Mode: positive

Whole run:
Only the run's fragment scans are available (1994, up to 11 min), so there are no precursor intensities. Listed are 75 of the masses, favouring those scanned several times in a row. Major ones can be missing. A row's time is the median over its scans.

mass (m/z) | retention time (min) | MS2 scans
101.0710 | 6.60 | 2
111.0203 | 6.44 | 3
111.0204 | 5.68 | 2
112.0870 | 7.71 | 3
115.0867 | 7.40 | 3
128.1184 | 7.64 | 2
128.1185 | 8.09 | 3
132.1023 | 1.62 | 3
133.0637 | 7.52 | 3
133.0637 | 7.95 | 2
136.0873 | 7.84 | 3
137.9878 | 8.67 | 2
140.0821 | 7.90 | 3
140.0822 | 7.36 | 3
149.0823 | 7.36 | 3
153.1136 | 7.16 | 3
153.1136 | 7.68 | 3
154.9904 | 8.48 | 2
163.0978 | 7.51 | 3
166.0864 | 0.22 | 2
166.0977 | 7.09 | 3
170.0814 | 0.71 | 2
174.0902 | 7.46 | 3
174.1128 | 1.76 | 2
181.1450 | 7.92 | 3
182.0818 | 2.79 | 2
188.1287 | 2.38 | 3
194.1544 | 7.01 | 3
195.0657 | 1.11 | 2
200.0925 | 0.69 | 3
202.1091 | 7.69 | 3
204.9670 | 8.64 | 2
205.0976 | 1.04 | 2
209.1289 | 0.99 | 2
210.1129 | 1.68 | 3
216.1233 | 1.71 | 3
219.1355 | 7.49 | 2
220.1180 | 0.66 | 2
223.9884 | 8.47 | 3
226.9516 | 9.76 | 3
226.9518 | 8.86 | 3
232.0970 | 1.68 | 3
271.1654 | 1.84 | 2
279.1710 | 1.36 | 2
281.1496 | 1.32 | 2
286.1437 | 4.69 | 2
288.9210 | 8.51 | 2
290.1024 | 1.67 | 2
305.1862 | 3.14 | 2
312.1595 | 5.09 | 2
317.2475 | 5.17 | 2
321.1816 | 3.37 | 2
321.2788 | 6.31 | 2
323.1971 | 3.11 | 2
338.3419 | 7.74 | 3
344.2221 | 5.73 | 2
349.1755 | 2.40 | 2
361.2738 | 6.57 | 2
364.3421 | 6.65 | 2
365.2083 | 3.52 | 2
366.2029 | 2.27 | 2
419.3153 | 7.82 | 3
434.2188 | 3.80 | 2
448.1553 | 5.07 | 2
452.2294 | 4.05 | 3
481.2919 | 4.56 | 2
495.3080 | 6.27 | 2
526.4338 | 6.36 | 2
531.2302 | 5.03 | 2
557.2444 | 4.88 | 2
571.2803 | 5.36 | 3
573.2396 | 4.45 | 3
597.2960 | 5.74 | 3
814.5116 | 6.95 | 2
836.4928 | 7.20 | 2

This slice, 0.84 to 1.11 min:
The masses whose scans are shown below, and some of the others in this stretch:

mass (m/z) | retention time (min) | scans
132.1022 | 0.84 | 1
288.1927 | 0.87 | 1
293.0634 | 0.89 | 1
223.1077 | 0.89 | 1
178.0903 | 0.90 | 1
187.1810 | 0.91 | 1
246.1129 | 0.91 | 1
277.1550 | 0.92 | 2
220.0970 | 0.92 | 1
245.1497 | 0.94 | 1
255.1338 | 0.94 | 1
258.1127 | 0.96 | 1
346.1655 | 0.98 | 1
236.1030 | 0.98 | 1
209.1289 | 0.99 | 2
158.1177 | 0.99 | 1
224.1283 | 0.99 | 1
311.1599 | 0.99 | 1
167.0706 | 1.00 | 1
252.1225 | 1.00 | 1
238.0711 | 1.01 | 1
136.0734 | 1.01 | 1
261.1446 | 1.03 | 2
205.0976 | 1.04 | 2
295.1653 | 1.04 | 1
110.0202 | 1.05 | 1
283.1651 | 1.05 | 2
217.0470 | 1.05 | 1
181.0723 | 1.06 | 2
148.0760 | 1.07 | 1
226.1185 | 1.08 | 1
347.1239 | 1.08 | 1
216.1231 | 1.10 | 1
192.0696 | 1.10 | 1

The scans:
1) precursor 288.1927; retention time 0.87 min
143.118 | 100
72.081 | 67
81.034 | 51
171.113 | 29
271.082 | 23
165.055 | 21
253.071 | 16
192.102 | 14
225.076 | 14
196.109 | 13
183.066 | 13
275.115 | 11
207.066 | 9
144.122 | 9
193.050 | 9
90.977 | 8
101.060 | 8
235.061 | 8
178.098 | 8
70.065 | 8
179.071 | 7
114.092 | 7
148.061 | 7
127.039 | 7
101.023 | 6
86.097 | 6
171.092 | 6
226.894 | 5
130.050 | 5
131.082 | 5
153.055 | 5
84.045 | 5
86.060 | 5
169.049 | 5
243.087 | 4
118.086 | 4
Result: Likely formula C13H25N3O4 ([M+H]+, ion C13H26N3O4+). (p = 0.96).
Peaks: 192.102 = C11H14NO2+; 171.113 = C8H15N2O2+; 171.092 = C11H11N2+; 153.055 = C8H9O3+; 148.061 = C5H10NO4+; 143.118 = C7H15N2O+; 131.082 = C5H11N2O2+; 130.050 = C5H8NO3+; 127.039 = C6H7O3+; 118.086 = C5H12NO2+; 114.092 = C6H12NO+; 101.060 = C5H9O2+; 101.023 = C4H5O3+; 86.097 = C5H12N+; 86.060 = C4H8NO+; 84.045 = C4H6NO+; 81.034 = C5H5O+; 72.081 = C4H10N+; 70.065 = C4H8N+
Chance of each structure for C13H25N3O4 [M+H]+: Ala-Val-Val, CC(N)C(=O)NC(C(=O)NC(C(=O)O)C(C)C)C(C)C, p=0.51; not listed, p=0.49

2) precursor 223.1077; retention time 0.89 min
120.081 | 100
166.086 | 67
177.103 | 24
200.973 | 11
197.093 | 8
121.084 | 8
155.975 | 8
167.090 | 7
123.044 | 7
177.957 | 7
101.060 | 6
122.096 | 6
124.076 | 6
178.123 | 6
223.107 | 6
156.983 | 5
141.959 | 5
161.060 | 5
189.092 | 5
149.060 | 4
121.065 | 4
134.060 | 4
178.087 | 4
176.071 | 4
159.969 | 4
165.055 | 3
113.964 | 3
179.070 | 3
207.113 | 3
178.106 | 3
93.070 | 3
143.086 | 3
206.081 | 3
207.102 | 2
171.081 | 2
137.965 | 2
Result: Tentative: Glycyl-L-phenylalanine (C11H14N2O3, [M+H]+), O=C(CN)NC(Cc1ccccc1)C(=O)O, or a close isomer.
Peaks: 223.107 = C11H15N2O3+ precursor; 206.081 = C11H12NO3+ (NH3 lost); 178.087 = C10H12NO2+ (CH3NO lost); 177.103 = C10H13N2O+ (CH2O2 lost); 176.071 = C10H10NO2+ (CH5NO lost); 166.086 = C9H12NO2+ (C2H3NO lost); 165.055 = C9H9O3+ (C2H6N2 lost); 149.060 = C9H9O2+ (C2H6N2O lost); 134.060 = C8H8NO+ (C3H7NO2 lost); 122.096 = C8H12N+; 121.065 = C8H9O+; 120.081 = C8H10N+; 101.060 = C5H9O2+; 93.070 = C7H9+

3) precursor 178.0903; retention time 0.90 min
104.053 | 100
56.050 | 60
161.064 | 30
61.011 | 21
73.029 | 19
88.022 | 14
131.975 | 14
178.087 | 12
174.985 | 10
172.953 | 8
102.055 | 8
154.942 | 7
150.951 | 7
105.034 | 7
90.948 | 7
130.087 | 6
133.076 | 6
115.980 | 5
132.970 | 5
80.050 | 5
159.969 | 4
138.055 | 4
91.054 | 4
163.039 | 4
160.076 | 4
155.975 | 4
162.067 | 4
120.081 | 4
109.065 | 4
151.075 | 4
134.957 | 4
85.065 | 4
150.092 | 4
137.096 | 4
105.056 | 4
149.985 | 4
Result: C7H15NO2S, [M+H]+: Methionine ethyl ester or an isomer (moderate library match). CCOC(=O)C(N)CCSC.
Peaks: 161.064 = C7H13O2S+ (NH3 lost); 130.087 = C6H12NO2+ (CH4S lost); 104.053 = C4H10NS+ (C3H6O2 lost); 102.055 = C4H8NO2+ (C3H8S lost); 61.011 = C2H5S+; 56.050 = C3H6N+

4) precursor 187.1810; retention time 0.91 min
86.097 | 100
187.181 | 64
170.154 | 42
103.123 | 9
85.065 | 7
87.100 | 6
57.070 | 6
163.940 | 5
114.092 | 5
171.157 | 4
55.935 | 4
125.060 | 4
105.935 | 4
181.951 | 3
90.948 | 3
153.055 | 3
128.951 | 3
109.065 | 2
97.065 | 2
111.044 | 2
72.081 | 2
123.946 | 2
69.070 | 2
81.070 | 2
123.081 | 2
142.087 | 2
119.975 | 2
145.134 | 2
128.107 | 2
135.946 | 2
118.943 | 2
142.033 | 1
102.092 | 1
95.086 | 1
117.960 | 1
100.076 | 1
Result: Likely formula C10H22N2O ([M+H]+, ion C10H23N2O+). (p = 0.96).
Peaks: 187.181 = C10H23N2O+ precursor; 170.154 = C10H20NO+ (NH3 lost); 114.092 = C6H12NO+ (C4H11N lost); 103.123 = C5H15N2+ (C5H8O lost); 86.097 = C5H12N+; 85.065 = C5H9O+; 57.070 = C4H9+
Chance of each structure for C10H22N2O [M+H]+: C5:0 Cadaverine, CCCCC(=O)NCCCCCN (in silico), p=0.06; N-(5-aminopentyl)-3-methylbutanamide, CC(C)CC(=O)NCCCCCN (in silico), p=0.05; not listed, p=0.89

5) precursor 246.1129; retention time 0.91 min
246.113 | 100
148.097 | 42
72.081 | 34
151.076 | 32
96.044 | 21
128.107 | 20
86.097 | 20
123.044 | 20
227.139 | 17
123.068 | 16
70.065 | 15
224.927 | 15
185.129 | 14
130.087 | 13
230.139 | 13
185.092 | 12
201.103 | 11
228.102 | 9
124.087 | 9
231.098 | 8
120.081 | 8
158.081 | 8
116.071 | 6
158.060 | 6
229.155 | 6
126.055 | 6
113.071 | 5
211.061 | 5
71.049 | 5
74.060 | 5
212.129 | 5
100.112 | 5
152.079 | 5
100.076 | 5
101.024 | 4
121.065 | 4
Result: Tentative composition C14H16NO3+. (p = 0.62).
Peaks: 246.113 = C14H16NO3+ precursor; 228.102 = C14H14NO2+ (H2O lost); 158.081 = C7H12NO3+ (C7H4 lost); 158.060 = C10H8NO+ (C4H8O2 lost); 151.076 = C9H11O2+ (C5H5NO lost); 130.087 = C6H12NO2+; 126.055 = C6H8NO2+; 123.068 = C7H9NO+•; 123.044 = C7H7O2+; 121.065 = C8H9O+; 120.081 = C8H10N+; 116.071 = C5H10NO2+; 101.024 = C4H5O3+; 100.076 = C5H10NO+; 96.044 = C5H6NO+; 74.060 = C3H8NO+; 72.081 = C4H10N+; 71.049 = C4H7O+; 70.065 = C4H8N+

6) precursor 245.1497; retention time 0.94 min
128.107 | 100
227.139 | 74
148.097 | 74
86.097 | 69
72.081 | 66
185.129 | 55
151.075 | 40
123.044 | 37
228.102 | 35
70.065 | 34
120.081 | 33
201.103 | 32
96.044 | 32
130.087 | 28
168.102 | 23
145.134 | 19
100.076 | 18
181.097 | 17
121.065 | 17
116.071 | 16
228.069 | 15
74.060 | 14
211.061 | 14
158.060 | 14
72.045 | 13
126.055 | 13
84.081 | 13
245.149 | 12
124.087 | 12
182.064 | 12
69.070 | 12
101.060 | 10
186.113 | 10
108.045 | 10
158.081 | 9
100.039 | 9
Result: Composition C11H21N2O4+; not identified further. (p = 1.00).
Peaks: 245.149 = C11H21N2O4+ precursor; 227.139 = C11H19N2O3+ (H2O lost); 186.113 = C9H16NO3+ (C2H5NO lost); 185.129 = C9H17N2O2+ (C2H4O2 lost); 181.097 = C9H13N2O2+; 168.102 = C9H14NO2+ (C2H7NO2 lost); 158.081 = C7H12NO3+ (C4H9NO lost); 151.075 = C9H11O2+; 148.097 = C6H14NO3+ (C5H7NO lost); 145.134 = C7H17N2O+; 130.087 = C6H12NO2+; 128.107 = C7H14NO+; 126.055 = C6H8NO2+; 123.044 = C7H7O2+; 121.065 = C8H9O+; 120.081 = C8H10N+; 116.071 = C5H10NO2+; 108.045 = C6H6NO+; 101.060 = C5H9O2+; 100.076 = C5H10NO+; 100.039 = C4H6NO2+; 96.044 = C5H6NO+; 86.097 = C5H12N+; 84.081 = C5H10N+; 74.060 = C3H8NO+; 72.081 = C4H10N+; 72.045 = C3H6NO+; 70.065 = C4H8N+; 69.070 = C5H9+

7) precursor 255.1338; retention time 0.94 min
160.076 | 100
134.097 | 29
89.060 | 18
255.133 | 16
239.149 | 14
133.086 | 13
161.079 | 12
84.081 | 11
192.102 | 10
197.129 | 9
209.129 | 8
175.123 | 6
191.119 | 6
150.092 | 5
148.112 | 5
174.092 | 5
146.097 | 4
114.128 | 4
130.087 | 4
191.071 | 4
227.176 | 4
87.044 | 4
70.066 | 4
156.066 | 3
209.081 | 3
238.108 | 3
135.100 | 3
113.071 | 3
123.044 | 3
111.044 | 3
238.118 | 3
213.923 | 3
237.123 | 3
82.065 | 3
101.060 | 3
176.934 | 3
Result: Composition C12H19N2O4+; not identified further. (p = 0.99).
Peaks: 255.133 = C12H19N2O4+ precursor; 209.129 = C11H17N2O2+ (CH2O2 lost); 197.129 = C10H17N2O2+ (C2H2O2 lost); 192.102 = C11H14NO2+ (CH5NO2 lost); 191.119 = C11H15N2O+ (CH2O2 + H2O lost); 191.071 = C11H11O3+; 175.123 = C11H15N2+ (CH4O4 lost); 174.092 = C11H12NO+; 160.076 = C10H10NO+; 150.092 = C9H12NO+; 148.112 = C10H14N+; 146.097 = C10H12N+; 134.097 = C9H12N+; 133.086 = C6H13O3+; 130.087 = C6H12NO2+; 114.128 = C7H16N+; 89.060 = C4H9O2+; 84.081 = C5H10N+

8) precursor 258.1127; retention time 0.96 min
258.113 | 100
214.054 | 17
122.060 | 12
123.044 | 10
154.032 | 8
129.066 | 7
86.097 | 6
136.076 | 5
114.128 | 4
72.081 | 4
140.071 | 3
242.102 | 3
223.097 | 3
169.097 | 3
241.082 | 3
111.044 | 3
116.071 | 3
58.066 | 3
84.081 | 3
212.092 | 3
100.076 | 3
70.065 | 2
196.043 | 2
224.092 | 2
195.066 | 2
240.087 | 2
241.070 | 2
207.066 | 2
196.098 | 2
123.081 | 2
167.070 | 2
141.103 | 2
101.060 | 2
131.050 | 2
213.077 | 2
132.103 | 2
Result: Tentative composition C15H16NO3+.

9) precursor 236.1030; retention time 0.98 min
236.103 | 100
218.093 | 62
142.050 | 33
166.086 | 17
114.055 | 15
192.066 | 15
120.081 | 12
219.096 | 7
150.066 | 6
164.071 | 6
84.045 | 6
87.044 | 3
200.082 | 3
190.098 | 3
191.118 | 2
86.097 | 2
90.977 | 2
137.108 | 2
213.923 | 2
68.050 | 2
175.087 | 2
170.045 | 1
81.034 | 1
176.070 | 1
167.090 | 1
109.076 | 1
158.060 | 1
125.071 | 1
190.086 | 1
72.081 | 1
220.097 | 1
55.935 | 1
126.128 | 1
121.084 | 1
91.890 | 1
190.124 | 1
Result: Likely formula C11H13N3O3 ([M+H]+, ion C11H14N3O3+). (p = 0.74).
Peaks: 236.103 = C11H14N3O3+ precursor; 218.093 = C11H12N3O2+ (H2O lost); 200.082 = C11H10N3O+ (2 H2O lost); 192.066 = C10H10NO3+ (CH4N2 lost); 190.098 = C10H12N3O+ (CH2O2 lost); 166.086 = C9H12NO2+ (C2H2N2O lost); 164.071 = C9H10NO2+ (C2H4N2O lost); 150.066 = C7H8N3O+ (C4H6O2 lost); 142.050 = C6H8NO3+ (C5H6N2 lost); 120.081 = C8H10N+; 114.055 = C5H8NO2+; 87.044 = C4H7O2+; 84.045 = C4H6NO+
Chance of each structure for C11H13N3O3 [M+H]+: 4-[(2-oxo-1,3-dihydrobenzimidazol-5-yl)amino]butanoic acid, O=C(O)CCCNc1ccc2[nH]c(=O)[nH]c2c1, p=0.17; not listed, p=0.83

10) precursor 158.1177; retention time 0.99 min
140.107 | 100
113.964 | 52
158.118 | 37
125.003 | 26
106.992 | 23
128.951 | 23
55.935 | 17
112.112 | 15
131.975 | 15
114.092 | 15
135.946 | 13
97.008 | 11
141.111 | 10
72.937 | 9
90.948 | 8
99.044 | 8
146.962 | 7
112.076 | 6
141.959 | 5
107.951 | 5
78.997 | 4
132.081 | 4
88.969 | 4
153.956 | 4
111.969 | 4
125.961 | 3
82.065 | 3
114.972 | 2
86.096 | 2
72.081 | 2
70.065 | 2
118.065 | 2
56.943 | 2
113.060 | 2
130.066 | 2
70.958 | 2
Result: Composition C8H16NO2+; not identified further. Some main peaks are unassigned, so the spectrum may be mixed.

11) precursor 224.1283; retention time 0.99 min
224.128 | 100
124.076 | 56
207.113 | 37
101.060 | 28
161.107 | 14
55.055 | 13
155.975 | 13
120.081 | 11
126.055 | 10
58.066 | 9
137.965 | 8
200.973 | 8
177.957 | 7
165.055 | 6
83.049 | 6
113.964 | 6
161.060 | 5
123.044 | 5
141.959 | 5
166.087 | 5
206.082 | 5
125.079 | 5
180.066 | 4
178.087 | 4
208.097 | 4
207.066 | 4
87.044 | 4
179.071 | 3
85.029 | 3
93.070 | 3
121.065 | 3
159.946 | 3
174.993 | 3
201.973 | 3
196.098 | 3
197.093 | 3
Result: Composition C12H18NO3+; not identified further. (p = 0.99).
Peaks: 224.128 = C12H18NO3+ precursor; 208.097 = C11H14NO3+ (CH4 lost); 196.098 = C10H14NO3+ (C2H4 lost); 180.066 = C9H10NO3+ (C3H8 lost); 179.071 = C10H11O3+ (C2H7N lost); 178.087 = C10H12NO2+ (C2H6O lost); 166.087 = C9H12NO2+ (C3H6O lost); 165.055 = C9H9O3+ (C3H9N lost); 161.060 = C10H9O2+; 126.055 = C6H8NO2+ (C6H10O lost); 124.076 = C7H10NO+; 123.044 = C7H7O2+; 121.065 = C8H9O+; 120.081 = C8H10N+; 101.060 = C5H9O2+; 93.070 = C7H9+; 87.044 = C4H7O2+; 85.029 = C4H5O2+; 83.049 = C5H7O+; 58.066 = C3H8N+; 55.055 = C4H7+

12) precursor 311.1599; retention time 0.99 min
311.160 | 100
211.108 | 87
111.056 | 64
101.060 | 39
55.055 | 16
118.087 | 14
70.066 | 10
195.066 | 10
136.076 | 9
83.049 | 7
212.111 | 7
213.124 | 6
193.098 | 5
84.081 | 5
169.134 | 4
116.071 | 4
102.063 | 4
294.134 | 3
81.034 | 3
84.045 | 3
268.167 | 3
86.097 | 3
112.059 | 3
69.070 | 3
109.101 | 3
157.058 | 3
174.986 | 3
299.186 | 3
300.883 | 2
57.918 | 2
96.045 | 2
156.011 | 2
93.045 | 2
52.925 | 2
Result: Formula only (level 4): C15H22N2O5, [M+H]+.
Peaks: 311.160 = C15H23N2O5+ precursor; 213.124 = C10H17N2O3+ (C5H6O2 lost); 211.108 = C10H15N2O3+; 195.066 = C10H11O4+; 193.098 = C10H13N2O2+; 169.134 = C9H17N2O+; 136.076 = C8H10NO+; 118.087 = C5H12NO2+; 116.071 = C5H10NO2+; 111.056 = C5H7N2O+; 101.060 = C5H9O2+; 84.081 = C5H10N+; 83.049 = C5H7O+; 70.066 = C4H8N+; 55.055 = C4H7+

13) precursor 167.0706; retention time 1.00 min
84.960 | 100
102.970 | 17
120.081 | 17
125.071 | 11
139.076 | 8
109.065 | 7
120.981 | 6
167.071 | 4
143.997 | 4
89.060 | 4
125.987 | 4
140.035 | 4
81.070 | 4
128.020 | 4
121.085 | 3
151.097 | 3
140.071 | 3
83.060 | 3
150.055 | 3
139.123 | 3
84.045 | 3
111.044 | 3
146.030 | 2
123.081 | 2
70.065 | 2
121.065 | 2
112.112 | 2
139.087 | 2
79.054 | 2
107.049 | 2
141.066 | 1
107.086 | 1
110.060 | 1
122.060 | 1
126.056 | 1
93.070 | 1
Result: Fragments with one fitting formula: 139.076 C8H11O2+, 125.071 C6H9N2O+, 109.065 C7H9O+. Formula: undetermined. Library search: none.

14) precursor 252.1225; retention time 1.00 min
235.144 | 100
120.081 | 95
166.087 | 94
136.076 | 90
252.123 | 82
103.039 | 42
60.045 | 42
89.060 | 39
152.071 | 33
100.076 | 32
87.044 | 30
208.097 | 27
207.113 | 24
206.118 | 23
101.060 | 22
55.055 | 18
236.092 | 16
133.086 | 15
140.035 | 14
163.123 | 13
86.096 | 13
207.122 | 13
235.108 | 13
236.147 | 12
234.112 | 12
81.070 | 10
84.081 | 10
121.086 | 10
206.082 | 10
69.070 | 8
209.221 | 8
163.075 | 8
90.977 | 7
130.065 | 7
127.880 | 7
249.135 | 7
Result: Tentative composition C13H18NO4+. (p = 0.83).
Peaks: 252.123 = C13H18NO4+ precursor; 236.092 = C12H14NO4+ (CH4 lost); 208.097 = C11H14NO3+ (C2H4O lost); 206.118 = C12H16NO2+ (CH2O2 lost); 206.082 = C11H12NO3+ (C2H6O lost); 166.087 = C9H12NO2+ (C4H6O2 lost); 163.075 = C10H11O2+ (C3H7NO2 lost); 152.071 = C8H10NO2+; 140.035 = C6H6NO3+; 136.076 = C8H10NO+; 133.086 = C6H13O3+; 130.065 = C9H8N+; 120.081 = C8H10N+; 103.039 = C4H7O3+; 101.060 = C5H9O2+; 100.076 = C5H10NO+; 89.060 = C4H9O2+; 87.044 = C4H7O2+; 86.096 = C5H12N+; 84.081 = C5H10N+; 81.070 = C6H9+; 69.070 = C5H9+; 60.045 = C2H6NO+; 55.055 = C4H7+

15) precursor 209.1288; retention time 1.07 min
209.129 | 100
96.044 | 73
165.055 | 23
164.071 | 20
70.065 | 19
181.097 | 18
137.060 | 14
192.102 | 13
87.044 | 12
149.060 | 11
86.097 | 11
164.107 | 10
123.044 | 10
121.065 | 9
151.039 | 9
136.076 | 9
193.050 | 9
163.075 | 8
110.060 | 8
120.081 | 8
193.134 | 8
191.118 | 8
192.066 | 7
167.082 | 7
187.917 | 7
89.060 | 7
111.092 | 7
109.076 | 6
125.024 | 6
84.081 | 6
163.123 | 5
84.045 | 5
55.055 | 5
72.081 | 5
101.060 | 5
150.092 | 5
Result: Composition C11H17N2O2+; not identified further. (p = 0.93).
Peaks: 209.129 = C11H17N2O2+ precursor; 192.102 = C11H14NO2+ (NH3 lost); 191.118 = C11H15N2O+ (H2O lost); 181.097 = C9H13N2O2+ (C2H4 lost); 167.082 = C8H11N2O2+ (C3H6 lost); 164.107 = C10H14NO+ (CH3NO lost); 164.071 = C9H10NO2+ (C2H7N lost); 163.123 = C10H15N2+ (CH2O2 lost); 163.075 = C10H11O2+ (CH6N2 lost); 150.092 = C9H12NO+ (C2H5NO lost); 149.060 = C9H9O2+ (C2H8N2 lost); 137.060 = C8H9O2+ (C3H8N2 lost); 136.076 = C8H10NO+ (C3H7NO lost); 123.044 = C7H7O2+ (C4H10N2 lost); 121.065 = C8H9O+ (C3H8N2O lost); 120.081 = C8H10N+ (C3H7NO2 lost); 111.092 = C6H11N2+ (C5H6O2 lost); 110.060 = C6H8NO+ (C5H9NO lost); 109.076 = C6H9N2+; 101.060 = C5H9O2+; 96.044 = C5H6NO+; 87.044 = C4H7O2+; 86.097 = C5H12N+; 84.081 = C5H10N+; 84.045 = C4H6NO+; 72.081 = C4H10N+; 70.065 = C4H8N+; 55.055 = C4H7+

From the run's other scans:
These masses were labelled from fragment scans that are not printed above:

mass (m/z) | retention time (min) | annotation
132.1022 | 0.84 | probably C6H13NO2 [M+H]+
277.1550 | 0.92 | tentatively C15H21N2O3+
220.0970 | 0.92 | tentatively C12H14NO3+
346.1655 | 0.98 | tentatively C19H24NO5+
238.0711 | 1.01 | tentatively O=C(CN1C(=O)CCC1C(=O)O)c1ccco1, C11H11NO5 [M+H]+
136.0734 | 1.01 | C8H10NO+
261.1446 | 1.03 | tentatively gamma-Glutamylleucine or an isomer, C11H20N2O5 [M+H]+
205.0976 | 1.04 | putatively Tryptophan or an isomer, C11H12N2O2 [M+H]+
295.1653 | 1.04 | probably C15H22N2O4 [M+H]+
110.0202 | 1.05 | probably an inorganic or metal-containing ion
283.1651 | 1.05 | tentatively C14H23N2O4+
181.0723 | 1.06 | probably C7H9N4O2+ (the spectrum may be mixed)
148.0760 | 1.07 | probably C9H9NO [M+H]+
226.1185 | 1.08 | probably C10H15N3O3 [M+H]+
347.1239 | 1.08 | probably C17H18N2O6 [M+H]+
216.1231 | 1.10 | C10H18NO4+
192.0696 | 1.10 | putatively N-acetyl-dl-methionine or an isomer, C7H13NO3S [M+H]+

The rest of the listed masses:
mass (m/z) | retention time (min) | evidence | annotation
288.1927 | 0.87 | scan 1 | probably C13H25N3O4 [M+H]+
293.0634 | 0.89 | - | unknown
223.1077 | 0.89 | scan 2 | tentatively Glycyl-L-phenylalanine or an isomer, C11H14N2O3 [M+H]+
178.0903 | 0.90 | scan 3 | tentatively Methionine ethyl ester or an isomer, C7H15NO2S [M+H]+
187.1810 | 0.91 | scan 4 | probably C10H22N2O [M+H]+
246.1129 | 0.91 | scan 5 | tentatively C14H16NO3+
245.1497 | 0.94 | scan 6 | C11H21N2O4+
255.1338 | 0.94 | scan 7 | C12H19N2O4+
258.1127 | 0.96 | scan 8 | tentatively C15H16NO3+
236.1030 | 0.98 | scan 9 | probably C11H13N3O3 [M+H]+
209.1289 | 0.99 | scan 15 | C11H17N2O2+
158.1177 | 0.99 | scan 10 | probably C8H16NO2+ (the spectrum may be mixed)
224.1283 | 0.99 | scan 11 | C12H18NO3+
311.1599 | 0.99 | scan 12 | probably C15H22N2O5 [M+H]+
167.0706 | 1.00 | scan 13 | unknown
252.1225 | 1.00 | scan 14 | tentatively C13H18NO4+
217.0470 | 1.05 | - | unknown